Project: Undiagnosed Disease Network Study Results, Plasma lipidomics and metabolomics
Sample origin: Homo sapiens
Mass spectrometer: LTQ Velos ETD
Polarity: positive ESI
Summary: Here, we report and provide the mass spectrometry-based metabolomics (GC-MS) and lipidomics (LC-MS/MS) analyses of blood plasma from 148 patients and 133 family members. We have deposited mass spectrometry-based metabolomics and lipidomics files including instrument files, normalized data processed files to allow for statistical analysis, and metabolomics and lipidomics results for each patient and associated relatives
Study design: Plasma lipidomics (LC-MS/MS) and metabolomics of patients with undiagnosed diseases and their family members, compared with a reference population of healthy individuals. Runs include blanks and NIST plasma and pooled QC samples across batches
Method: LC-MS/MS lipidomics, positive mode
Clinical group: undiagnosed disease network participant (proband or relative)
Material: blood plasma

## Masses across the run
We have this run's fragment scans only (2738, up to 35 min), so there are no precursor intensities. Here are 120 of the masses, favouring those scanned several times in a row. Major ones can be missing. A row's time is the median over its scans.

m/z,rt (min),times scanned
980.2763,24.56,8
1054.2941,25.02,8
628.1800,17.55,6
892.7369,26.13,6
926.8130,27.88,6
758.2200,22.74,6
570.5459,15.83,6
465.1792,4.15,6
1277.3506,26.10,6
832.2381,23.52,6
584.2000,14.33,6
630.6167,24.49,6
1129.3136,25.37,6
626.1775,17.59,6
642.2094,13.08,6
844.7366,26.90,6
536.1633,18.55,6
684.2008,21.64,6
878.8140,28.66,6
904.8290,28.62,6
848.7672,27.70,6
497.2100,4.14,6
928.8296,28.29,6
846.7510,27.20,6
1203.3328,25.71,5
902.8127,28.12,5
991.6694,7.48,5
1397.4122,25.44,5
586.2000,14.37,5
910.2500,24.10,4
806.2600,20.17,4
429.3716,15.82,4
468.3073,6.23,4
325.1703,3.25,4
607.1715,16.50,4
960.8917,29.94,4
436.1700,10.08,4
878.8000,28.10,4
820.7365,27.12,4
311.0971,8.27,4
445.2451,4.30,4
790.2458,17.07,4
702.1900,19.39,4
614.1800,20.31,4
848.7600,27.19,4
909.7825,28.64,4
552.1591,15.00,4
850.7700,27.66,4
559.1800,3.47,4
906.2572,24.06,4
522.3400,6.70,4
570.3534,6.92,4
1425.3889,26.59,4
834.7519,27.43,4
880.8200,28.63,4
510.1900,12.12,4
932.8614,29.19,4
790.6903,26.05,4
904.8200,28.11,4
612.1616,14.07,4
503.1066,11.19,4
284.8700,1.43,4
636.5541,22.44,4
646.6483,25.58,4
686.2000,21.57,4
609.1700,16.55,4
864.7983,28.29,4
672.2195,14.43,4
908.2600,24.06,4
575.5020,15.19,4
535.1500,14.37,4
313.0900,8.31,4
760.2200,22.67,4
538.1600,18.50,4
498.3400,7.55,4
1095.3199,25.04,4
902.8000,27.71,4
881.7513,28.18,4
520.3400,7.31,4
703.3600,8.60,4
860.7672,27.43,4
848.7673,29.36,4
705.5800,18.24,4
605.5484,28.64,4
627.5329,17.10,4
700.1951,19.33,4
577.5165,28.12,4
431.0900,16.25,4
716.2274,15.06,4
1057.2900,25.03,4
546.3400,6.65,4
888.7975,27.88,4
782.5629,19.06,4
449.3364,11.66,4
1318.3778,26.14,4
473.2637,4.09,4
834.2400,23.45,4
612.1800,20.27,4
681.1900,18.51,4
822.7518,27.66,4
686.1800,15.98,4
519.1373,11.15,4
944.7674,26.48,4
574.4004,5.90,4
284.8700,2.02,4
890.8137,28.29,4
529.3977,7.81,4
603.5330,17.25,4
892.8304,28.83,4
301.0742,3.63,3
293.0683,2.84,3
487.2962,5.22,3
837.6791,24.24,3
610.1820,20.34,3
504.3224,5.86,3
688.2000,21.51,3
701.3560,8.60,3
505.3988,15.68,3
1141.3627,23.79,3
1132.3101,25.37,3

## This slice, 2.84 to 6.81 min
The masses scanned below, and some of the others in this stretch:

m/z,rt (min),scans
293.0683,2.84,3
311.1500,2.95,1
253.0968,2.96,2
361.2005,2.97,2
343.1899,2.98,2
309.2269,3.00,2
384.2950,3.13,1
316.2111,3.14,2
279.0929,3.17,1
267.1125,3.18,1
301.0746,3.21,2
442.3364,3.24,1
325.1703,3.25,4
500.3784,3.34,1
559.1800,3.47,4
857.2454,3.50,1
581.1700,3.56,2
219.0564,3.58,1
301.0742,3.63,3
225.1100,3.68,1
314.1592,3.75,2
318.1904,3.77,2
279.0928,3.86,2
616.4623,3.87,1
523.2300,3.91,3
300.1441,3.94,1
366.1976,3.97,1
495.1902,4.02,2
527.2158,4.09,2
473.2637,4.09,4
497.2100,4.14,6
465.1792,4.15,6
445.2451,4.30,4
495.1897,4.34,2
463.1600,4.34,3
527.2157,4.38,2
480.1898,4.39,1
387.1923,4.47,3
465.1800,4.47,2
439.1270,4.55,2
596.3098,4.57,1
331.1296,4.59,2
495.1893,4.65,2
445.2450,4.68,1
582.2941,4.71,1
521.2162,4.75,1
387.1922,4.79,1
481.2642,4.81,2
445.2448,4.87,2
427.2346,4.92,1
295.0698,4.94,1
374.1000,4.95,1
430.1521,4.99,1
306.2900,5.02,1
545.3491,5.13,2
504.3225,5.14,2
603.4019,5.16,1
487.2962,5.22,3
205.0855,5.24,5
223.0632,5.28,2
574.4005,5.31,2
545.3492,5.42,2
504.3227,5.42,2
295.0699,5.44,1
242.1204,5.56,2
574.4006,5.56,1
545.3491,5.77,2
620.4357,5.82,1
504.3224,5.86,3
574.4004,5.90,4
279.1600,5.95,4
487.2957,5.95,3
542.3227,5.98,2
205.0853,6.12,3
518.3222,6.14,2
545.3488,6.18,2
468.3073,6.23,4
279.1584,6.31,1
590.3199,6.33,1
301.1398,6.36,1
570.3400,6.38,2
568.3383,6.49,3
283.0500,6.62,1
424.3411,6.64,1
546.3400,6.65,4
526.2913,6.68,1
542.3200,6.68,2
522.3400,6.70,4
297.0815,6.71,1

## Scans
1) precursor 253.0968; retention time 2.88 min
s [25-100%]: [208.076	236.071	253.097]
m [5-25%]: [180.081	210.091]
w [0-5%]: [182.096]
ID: Assigned ions: 236.071 C15H10NO2+, 208.076 C14H10NO+. Ion C15H13N2O2+, likely [M+H]+ of C15H12N2O2; structure open. Class: Benzazepines.

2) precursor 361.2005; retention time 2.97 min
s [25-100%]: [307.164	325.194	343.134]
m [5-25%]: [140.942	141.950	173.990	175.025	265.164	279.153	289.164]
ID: Ion formula probably C21H29O5+. This ion alone may not settle the call. Much of the strong signal is not assigned to this ion.

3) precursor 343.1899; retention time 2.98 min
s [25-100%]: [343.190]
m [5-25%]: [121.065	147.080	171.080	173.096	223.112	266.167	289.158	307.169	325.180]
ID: Assigned product ions: 325.180 C21H25O3+, 307.169 C21H23O2+, 289.158 C21H21O+, 173.096 C12H13O+, 171.080 C12H11O+, 147.080 C10H11O+. The ion is C21H27O4+. Class: Steroids and steroid derivatives.

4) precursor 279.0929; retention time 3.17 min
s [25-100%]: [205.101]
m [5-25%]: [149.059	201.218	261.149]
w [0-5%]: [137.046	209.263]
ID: Candidate ion formulas, none certain: C19H16Cl+, score 0.23.

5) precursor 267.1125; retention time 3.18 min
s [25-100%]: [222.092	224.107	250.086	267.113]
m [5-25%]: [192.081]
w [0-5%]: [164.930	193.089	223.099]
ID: Peaks explained: 250.086 C16H12NO2+, 224.107 C15H14NO+, 222.092 C15H12NO+, 192.081 C14H10N+. Ion C16H15N2O2+, likely [M+H]+ of C16H14N2O2; structure open. Class: Benzazepines.
Structure candidates for C16H14N2O2 [M+H]+, most likely first:
  5-methoxybenzo[b][1]benzazepine-11-carboxamide, COC1=Cc2ccccc2N(C(N)=O)c2ccccc21 28%
  COc1ccc2c(c1)C=Cc1ccccc1N2C(N)=O (in silico) 5%
  2-methoxybenzo[b][1]benzazepine-11-carboxamide, COc1ccc2c(c1)N(C(N)=O)c1ccccc1C=C2 4%
  not listed 63%

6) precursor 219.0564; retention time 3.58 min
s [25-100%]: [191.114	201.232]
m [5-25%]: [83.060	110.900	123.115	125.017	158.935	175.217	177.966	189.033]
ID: Low-mass fragments fit 83.060 C4H7N2+.

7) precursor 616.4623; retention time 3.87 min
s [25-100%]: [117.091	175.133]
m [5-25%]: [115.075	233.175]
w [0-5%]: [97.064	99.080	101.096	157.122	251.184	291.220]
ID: PPG (10), CC(O)COC(C)COC(C)COC(C)COC(C)COC(C)COC(C)COC(C)COC(C)COC(C)CO or a close isomer (C30H62O11, [M+NH4]+). Class: Organooxygen compounds.
Structure candidates for C30H62O11 [M+NH4]+, most likely first:
  PPG (10), CC(O)COC(C)COC(C)COC(C)COC(C)COC(C)COC(C)COC(C)COC(C)COC(C)CO 48%
  CC(O)COC(C)COC(C)COC(C)COC(C)COCC(C)OCC(C)OCC(C)OCC(C)OCC(C)O 10%
  not listed 42%

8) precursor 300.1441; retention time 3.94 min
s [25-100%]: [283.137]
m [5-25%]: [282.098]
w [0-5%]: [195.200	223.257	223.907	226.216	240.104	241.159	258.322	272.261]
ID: Ion formula probably C14H22NO6+. This scan alone may not settle the call. Much of the strong signal is not assigned to this ion.

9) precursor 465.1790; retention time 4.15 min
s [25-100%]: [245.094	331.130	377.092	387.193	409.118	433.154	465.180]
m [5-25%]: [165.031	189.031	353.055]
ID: Candidate ion formulas, none certain: C20H35O8P2+, score 0.61. The first would be C20H34O8P2 as [M+H]+. Assuming C20H35O8P2+: assigned product ions: 433.154 C19H31O7P2+, 409.118 C16H27O8P2+, 377.092 C15H23O7P2+, 245.094 C11H18O4P+, 189.031 C7H10O4P+, 165.031 C5H10O4P+. Neutral losses: CH4O to 433.154, C4H8 to 409.118.

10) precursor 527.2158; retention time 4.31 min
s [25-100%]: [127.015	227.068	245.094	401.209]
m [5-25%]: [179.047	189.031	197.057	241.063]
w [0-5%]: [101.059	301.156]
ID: Assigned ions: 401.209 C20H34O6P+, 245.094 C11H18O4P+, 227.068 C7H16O6P+, 127.015 C2H8O4P+. Ion C22H41O10P2+, likely [M+H]+ of C22H40O10P2; structure open.
Structure candidates for C22H40O10P2 [M+H]+, most likely first:
  COP(=O)(OC)OCC(CO)(CO)COP(=O)(OC)Oc1ccc(C(C)(C)C)cc1C(C)(C)C (in silico) 14%
  not listed 86%

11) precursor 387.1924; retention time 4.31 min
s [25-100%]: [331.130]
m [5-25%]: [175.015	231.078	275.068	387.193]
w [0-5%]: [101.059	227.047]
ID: Candidate ion formulas, none certain: C19H32O6P+, score 0.40. Neutral losses: C4H8 to 331.130.

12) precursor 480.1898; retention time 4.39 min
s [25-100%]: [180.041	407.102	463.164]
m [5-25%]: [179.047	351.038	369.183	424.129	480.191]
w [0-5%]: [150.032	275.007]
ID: Neutral losses: NH3 to 463.164, C4H8 to 424.129.

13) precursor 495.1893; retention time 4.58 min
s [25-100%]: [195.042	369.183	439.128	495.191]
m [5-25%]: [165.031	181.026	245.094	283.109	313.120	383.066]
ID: Candidate ion formulas, none certain: C21H37O9P2+, score 0.72. The first would be C21H36O9P2 as [M+H]+. Assuming C21H37O9P2+: fragments: 439.128 C17H29O9P2+, 195.042 C6H12O5P+. Neutral losses: C4H8 to 439.128.

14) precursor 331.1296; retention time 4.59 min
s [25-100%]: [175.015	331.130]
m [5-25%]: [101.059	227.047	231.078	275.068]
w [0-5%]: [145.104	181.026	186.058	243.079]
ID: Fragments: 275.068 C11H16O6P+, 231.078 C10H16O4P+, 227.047 C10H12O4P+, 175.015 C6H8O4P+, 101.059 C5H9O2+. Ion formula probably C15H24O6P+.
Structure candidates for C15H23O6P [M+H]+, most likely first:
  CCCCOP(=O)(OCC1(CO)COC1)Oc1ccccc1 (in silico) 15%
  not listed 85%

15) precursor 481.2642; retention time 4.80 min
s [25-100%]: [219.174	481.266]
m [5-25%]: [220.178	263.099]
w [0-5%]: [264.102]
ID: The ion is C33H38OP+.

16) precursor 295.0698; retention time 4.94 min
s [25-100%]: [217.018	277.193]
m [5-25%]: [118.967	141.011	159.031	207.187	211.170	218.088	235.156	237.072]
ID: Ion formula probably C18H16PS+.

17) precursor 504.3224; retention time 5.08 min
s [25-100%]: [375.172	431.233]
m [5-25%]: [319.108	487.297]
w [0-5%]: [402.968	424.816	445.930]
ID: Peaks explained: 487.297 C29H44O4P+, 431.233 C25H36O4P+, 375.172 C21H28O4P+. Ion formula probably C29H47NO4P+.
Structure candidates for C29H43O4P [M+NH4]+, most likely first:
  CC(C)(C)c1cc2c(c(C(C)(C)C)c1)OP(=O)(O)Oc1c(cc(C(C)(C)C)cc1C(C)(C)C)C2 47%
  not listed 53%

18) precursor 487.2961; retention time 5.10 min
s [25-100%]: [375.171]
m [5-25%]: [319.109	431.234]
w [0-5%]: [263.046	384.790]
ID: Peaks explained: 431.234 C25H36O4P+, 375.171 C21H28O4P+, 319.109 C17H20O4P+. [M+H]+ of C29H43O4P; best candidate, uncertain: CC(C)(C)c1cc2c(c(C(C)(C)C)c1)OP(=O)(O)Oc1c(cc(C(C)(C)C)cc1C(C)(C)C)C2. Class: Organic phosphoric acids and derivatives.
Structure candidates for C29H43O4P [M+H]+, most likely first:
  CC(C)(C)c1cc2c(c(C(C)(C)C)c1)OP(=O)(O)Oc1c(cc(C(C)(C)C)cc1C(C)(C)C)C2 54%
  CC(C)(C)c1ccc2c(C(C)(C)C)c1Cc1c(C(C)(C)C)ccc(c1C(C)(C)C)OP(=O)(O)O2 4%
  COP1(=O)Oc2c(cc(C(C)(C)C)cc2C(C)(C)C)-c2cc(C(C)(C)C)cc(C(C)(C)C)c2O1 4%
  CC(C)(C)c1cc2c(c(C(C)(C)C)c1)Cc1c(cc(C(C)(C)C)cc1C(C)(C)C)OP(=O)(O)O2 4%
  not listed 34%

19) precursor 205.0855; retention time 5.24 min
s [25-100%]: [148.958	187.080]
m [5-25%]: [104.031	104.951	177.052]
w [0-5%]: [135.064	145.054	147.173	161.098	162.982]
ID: Ion formula probably C12H13O3+. This scan alone may not settle the call. Much of the strong signal is not assigned to this ion.

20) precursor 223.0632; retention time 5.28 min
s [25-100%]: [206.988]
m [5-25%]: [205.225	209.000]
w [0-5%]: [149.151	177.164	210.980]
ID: Likely siloxane background ion. This scan alone may not settle the call.

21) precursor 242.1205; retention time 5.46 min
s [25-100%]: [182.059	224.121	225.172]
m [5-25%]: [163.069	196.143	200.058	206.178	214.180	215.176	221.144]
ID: Ion formula probably C12H20NO2S+. This scan alone may not settle the call. Much of the strong signal is not assigned to this ion.

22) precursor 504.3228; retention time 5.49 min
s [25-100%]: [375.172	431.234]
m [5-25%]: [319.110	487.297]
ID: Fragment formulas: 487.297 C29H44O4P+, 431.234 C25H36O4P+, 375.172 C21H28O4P+, 319.110 C17H20O4P+. Ion formula probably C29H47NO4P+.
Structure candidates for C29H43O4P [M+NH4]+, most likely first:
  CC(C)(C)c1cc2c(c(C(C)(C)C)c1)OP(=O)(O)Oc1c(cc(C(C)(C)C)cc1C(C)(C)C)C2 47%
  not listed 53%

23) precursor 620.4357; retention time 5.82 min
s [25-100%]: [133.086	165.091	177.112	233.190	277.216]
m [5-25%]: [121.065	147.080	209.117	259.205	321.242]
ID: Fragments: 277.216 C18H29O2+, 233.190 C16H25O+, 133.086 C6H13O3+. Ion C32H62NO10+, likely [M+NH4]+ of C32H58O10; structure open. Class: Benzene and substituted derivatives.
Structure candidates for C32H58O10 [M+NH4]+, most likely first:
  Igepal CA, CC(C)(C)CC(C)(C)c1ccc(OCCOCCOCCOCCOCCOCCOCCOCCOCCO)cc1 44%
  CCCCCCCCc1ccc(OCCOCCOCCOCCOCCOCCOCCOCCOCCO)cc1 14%
  not listed 42%

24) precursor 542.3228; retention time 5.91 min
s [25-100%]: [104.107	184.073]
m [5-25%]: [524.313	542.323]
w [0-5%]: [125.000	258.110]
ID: Assigned product ions: 184.073 C5H15NO4P+, 104.107 C5H14NO+. Lipid: LPC 20:5 (C28H48NO7P, [M+H]+). Double-bond position and branching are not determined.

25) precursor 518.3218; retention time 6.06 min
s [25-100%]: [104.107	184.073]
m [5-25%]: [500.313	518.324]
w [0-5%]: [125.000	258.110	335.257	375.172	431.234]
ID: Assigned product ions: 500.313 C26H47NO6P+, 184.073 C5H15NO4P+, 104.107 C5H14NO+. lysophosphatidylcholine; LPC 18:3; C26H48NO7P; [M+H]+.

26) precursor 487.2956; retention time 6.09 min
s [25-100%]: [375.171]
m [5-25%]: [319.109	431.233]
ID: Fragments: 431.233 C25H36O4P+, 375.171 C21H28O4P+, 319.109 C17H20O4P+. [M+H]+ of C29H43O4P; best candidate, uncertain: CC(C)(C)c1cc2c(c(C(C)(C)C)c1)OP(=O)(O)Oc1c(cc(C(C)(C)C)cc1C(C)(C)C)C2. Class: Organic phosphoric acids and derivatives.
Structure candidates for C29H43O4P [M+H]+, most likely first:
  CC(C)(C)c1cc2c(c(C(C)(C)C)c1)OP(=O)(O)Oc1c(cc(C(C)(C)C)cc1C(C)(C)C)C2 53%
  CC(C)(C)c1ccc2c(C(C)(C)C)c1Cc1c(C(C)(C)C)ccc(c1C(C)(C)C)OP(=O)(O)O2 4%
  COP1(=O)Oc2c(cc(C(C)(C)C)cc2C(C)(C)C)-c2cc(C(C)(C)C)cc(C(C)(C)C)c2O1 4%
  CC(C)(C)c1cc2c(c(C(C)(C)C)c1)Cc1c(cc(C(C)(C)C)cc1C(C)(C)C)OP(=O)(O)O2 4%
  not listed 35%

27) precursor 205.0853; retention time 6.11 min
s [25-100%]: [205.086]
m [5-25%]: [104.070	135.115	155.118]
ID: Ion formula probably C12H13O3+.

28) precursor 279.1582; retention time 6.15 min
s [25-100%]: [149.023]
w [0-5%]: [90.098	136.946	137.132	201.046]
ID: Ion C16H23O4+, likely [M+H]+ of C16H22O4; structure open. Class: Benzene and substituted derivatives.

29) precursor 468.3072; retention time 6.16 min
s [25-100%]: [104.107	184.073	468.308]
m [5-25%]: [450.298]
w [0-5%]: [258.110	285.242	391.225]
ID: Fragments: 184.073 C5H15NO4P+, 104.107 C5H14NO+. Fragments are those of a lysophosphatidylcholine. Mass fits LPC 14:0, C22H46NO7P, as [M+H]+. The spectrum gives chain length, not branching or attachment site.

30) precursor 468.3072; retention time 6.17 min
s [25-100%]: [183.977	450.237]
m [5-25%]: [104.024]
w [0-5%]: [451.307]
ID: Ion formula probably C22H47NO7P+. This scan alone may not settle the call. Much of the strong signal is not assigned to this ion.

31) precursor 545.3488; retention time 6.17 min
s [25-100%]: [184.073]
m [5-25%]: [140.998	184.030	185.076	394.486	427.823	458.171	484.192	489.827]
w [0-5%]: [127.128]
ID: Ion formula probably C31H50N2O4P+. This ion alone may not settle the call.

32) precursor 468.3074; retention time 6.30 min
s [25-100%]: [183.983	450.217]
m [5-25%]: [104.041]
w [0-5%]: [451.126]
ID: Ion formula probably C22H47NO7P+. This scan alone may not settle the call. Much of the strong signal is not assigned to this ion.

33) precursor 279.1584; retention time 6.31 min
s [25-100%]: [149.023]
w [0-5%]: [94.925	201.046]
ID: Ion C16H23O4+, likely [M+H]+ of C16H22O4; structure open. Class: Benzene and substituted derivatives.
Structure candidates for C16H22O4 [M+H]+, most likely first:
  Dibutyl phthalate, CCCCOC(=O)c1ccccc1C(=O)OCCCC 27%
  Diisobutyl phthalate, CC(C)COC(=O)c1ccccc1C(=O)OCC(C)C 7%
  Octyl hydrogen phthalate, CCCCCCCCOC(=O)c1ccccc1C(=O)O 6%
  not listed 60%

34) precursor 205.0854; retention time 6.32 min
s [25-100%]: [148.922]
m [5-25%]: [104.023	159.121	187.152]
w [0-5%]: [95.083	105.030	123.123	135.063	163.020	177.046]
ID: Ion formula probably C12H13O3+. This scan alone may not settle the call. Much of the strong signal is not assigned to this ion.

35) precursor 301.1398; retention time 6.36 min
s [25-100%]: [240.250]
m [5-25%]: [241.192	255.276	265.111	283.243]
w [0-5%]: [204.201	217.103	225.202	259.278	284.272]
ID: The ion is C16H22NaO4+. This ion alone may not settle the call.

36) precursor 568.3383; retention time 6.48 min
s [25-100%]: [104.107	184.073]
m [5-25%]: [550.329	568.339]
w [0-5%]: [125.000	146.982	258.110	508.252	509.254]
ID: Assigned product ions: 550.329 C30H49NO6P+, 184.073 C5H15NO4P+, 104.107 C5H14NO+. Probably LPC 22:6, C30H50NO7P, as [M+H]+.

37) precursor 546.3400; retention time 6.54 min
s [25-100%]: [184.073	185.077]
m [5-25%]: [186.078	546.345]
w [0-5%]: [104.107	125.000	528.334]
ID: Unassigned.

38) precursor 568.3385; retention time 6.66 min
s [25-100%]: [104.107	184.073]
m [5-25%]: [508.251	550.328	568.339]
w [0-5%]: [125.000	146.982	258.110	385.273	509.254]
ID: Peaks explained: 184.073 C5H15NO4P+, 104.107 C5H14NO+. A weak lead: LPC 22:6, C30H50NO7P, [M+H]+.

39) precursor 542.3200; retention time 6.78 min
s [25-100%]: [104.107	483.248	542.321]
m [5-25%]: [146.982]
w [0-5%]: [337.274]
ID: Peaks explained: 483.248 C23H41NaO7P+, 146.982 C2H5NaO4P+, 104.107 C5H14NO+. Ion C26H50NNaO7P+, likely [M+Na]+ of C26H50NO7P; structure open. Class: Glycerophospholipids.

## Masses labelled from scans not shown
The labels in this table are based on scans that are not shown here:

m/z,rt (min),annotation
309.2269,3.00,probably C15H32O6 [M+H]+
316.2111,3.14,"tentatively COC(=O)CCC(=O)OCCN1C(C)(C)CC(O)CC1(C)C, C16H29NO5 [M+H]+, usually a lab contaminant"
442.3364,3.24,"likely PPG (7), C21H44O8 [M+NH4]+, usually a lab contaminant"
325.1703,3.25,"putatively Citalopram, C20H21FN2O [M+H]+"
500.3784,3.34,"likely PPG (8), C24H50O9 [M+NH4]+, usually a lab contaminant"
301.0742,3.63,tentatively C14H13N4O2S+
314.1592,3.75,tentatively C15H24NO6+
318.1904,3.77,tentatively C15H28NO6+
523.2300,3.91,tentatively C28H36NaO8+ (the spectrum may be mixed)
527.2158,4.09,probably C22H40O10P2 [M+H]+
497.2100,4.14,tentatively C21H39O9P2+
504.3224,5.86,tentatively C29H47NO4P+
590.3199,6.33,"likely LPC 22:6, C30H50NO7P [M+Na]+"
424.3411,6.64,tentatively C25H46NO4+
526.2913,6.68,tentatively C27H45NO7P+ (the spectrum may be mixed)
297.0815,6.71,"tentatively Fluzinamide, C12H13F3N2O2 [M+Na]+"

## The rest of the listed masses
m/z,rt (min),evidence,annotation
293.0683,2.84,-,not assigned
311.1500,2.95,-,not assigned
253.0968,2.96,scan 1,probably C15H12N2O2 [M+H]+
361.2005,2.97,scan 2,tentatively C21H29O5+ (the spectrum may be mixed)
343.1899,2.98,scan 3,C21H27O4+
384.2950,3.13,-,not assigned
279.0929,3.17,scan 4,not assigned
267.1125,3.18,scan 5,probably C16H14N2O2 [M+H]+
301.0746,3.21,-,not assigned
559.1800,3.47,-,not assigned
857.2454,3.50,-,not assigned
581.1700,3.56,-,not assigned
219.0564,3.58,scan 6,not assigned
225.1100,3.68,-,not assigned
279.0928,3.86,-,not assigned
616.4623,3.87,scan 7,"PPG (10) or an isomer, C30H62O11 [M+NH4]+, usually a lab contaminant"
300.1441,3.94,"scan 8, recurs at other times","tentatively C14H22NO6+ (the spectrum may be mixed) (perhaps background, or a peak's tail)"
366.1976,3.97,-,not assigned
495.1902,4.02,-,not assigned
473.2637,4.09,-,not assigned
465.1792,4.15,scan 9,not assigned
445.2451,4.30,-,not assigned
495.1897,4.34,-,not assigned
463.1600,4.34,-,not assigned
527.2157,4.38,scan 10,probably C22H40O10P2 [M+H]+
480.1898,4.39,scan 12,not assigned
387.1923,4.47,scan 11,not assigned
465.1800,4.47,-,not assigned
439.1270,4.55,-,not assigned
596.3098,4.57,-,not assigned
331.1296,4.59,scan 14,tentatively C15H24O6P+
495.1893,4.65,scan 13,not assigned
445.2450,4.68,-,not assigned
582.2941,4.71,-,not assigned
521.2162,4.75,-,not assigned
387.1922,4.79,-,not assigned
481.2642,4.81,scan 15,probably C33H38OP+
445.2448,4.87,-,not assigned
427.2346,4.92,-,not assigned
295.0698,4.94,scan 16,tentatively C18H16PS+
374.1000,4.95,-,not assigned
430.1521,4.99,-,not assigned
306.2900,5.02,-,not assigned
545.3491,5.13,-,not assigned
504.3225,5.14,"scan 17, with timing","probably [M+NH4]+ of the molecule that gives 487.2962 (C29H43O4P), usually a lab contaminant"
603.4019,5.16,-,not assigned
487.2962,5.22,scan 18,"tentatively CC(C)(C)c1cc2c(c(C(C)(C)C)c1)OP(=O)(O)Oc1c(cc(C(C)(C)C)cc1C(C)(C)C)C2, C29H43O4P [M+H]+, usually a lab contaminant"
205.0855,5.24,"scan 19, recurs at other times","tentatively C12H13O3+ (the spectrum may be mixed) (perhaps background, or a peak's tail)"
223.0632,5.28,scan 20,probably a siloxane background ion
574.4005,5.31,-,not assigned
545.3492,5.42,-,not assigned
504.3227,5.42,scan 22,tentatively C29H47NO4P+
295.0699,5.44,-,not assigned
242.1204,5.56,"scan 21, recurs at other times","tentatively C12H20NO2S+ (the spectrum may be mixed) (perhaps background, or a peak's tail)"
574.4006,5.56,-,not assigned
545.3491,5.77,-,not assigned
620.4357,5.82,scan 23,probably C32H58O10 [M+NH4]+
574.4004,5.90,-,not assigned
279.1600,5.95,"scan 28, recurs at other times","probably C16H22O4 [M+H]+ (perhaps background, or a peak's tail)"
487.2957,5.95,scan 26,"tentatively CC(C)(C)c1cc2c(c(C(C)(C)C)c1)OP(=O)(O)Oc1c(cc(C(C)(C)C)cc1C(C)(C)C)C2, C29H43O4P [M+H]+, usually a lab contaminant"
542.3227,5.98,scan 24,"LPC 20:5, C28H48NO7P [M+H]+"
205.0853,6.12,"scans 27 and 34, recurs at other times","tentatively C12H13O3+ (perhaps background, or a peak's tail)"
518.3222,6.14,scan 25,"LPC 18:3, C26H48NO7P [M+H]+"
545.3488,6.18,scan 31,tentatively C31H50N2O4P+
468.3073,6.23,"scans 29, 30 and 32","LPC 14:0, C22H46NO7P [M+H]+"
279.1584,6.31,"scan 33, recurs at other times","probably C16H22O4 [M+H]+ (perhaps background, or a peak's tail)"
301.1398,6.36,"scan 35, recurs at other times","probably C16H22NaO4+ (perhaps background, or a peak's tail)"
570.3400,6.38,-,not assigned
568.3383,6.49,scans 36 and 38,"likely LPC 22:6, C30H50NO7P [M+H]+"
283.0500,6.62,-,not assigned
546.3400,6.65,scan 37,not assigned
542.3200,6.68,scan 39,probably C26H50NO7P [M+Na]+
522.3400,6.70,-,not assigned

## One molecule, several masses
- At 5.22 min, 2 masses probably come from one molecule, tentatively CC(C)(C)c1cc2c(c(C(C)(C)C)c1)OP(=O)(O)Oc1c(cc(C(C)(C)C)cc1C(C)(C)C)C2 (C29H43O4P), usually a lab contaminant: 487.2962 [M+H]+ and 504.3225 [M+NH4]+.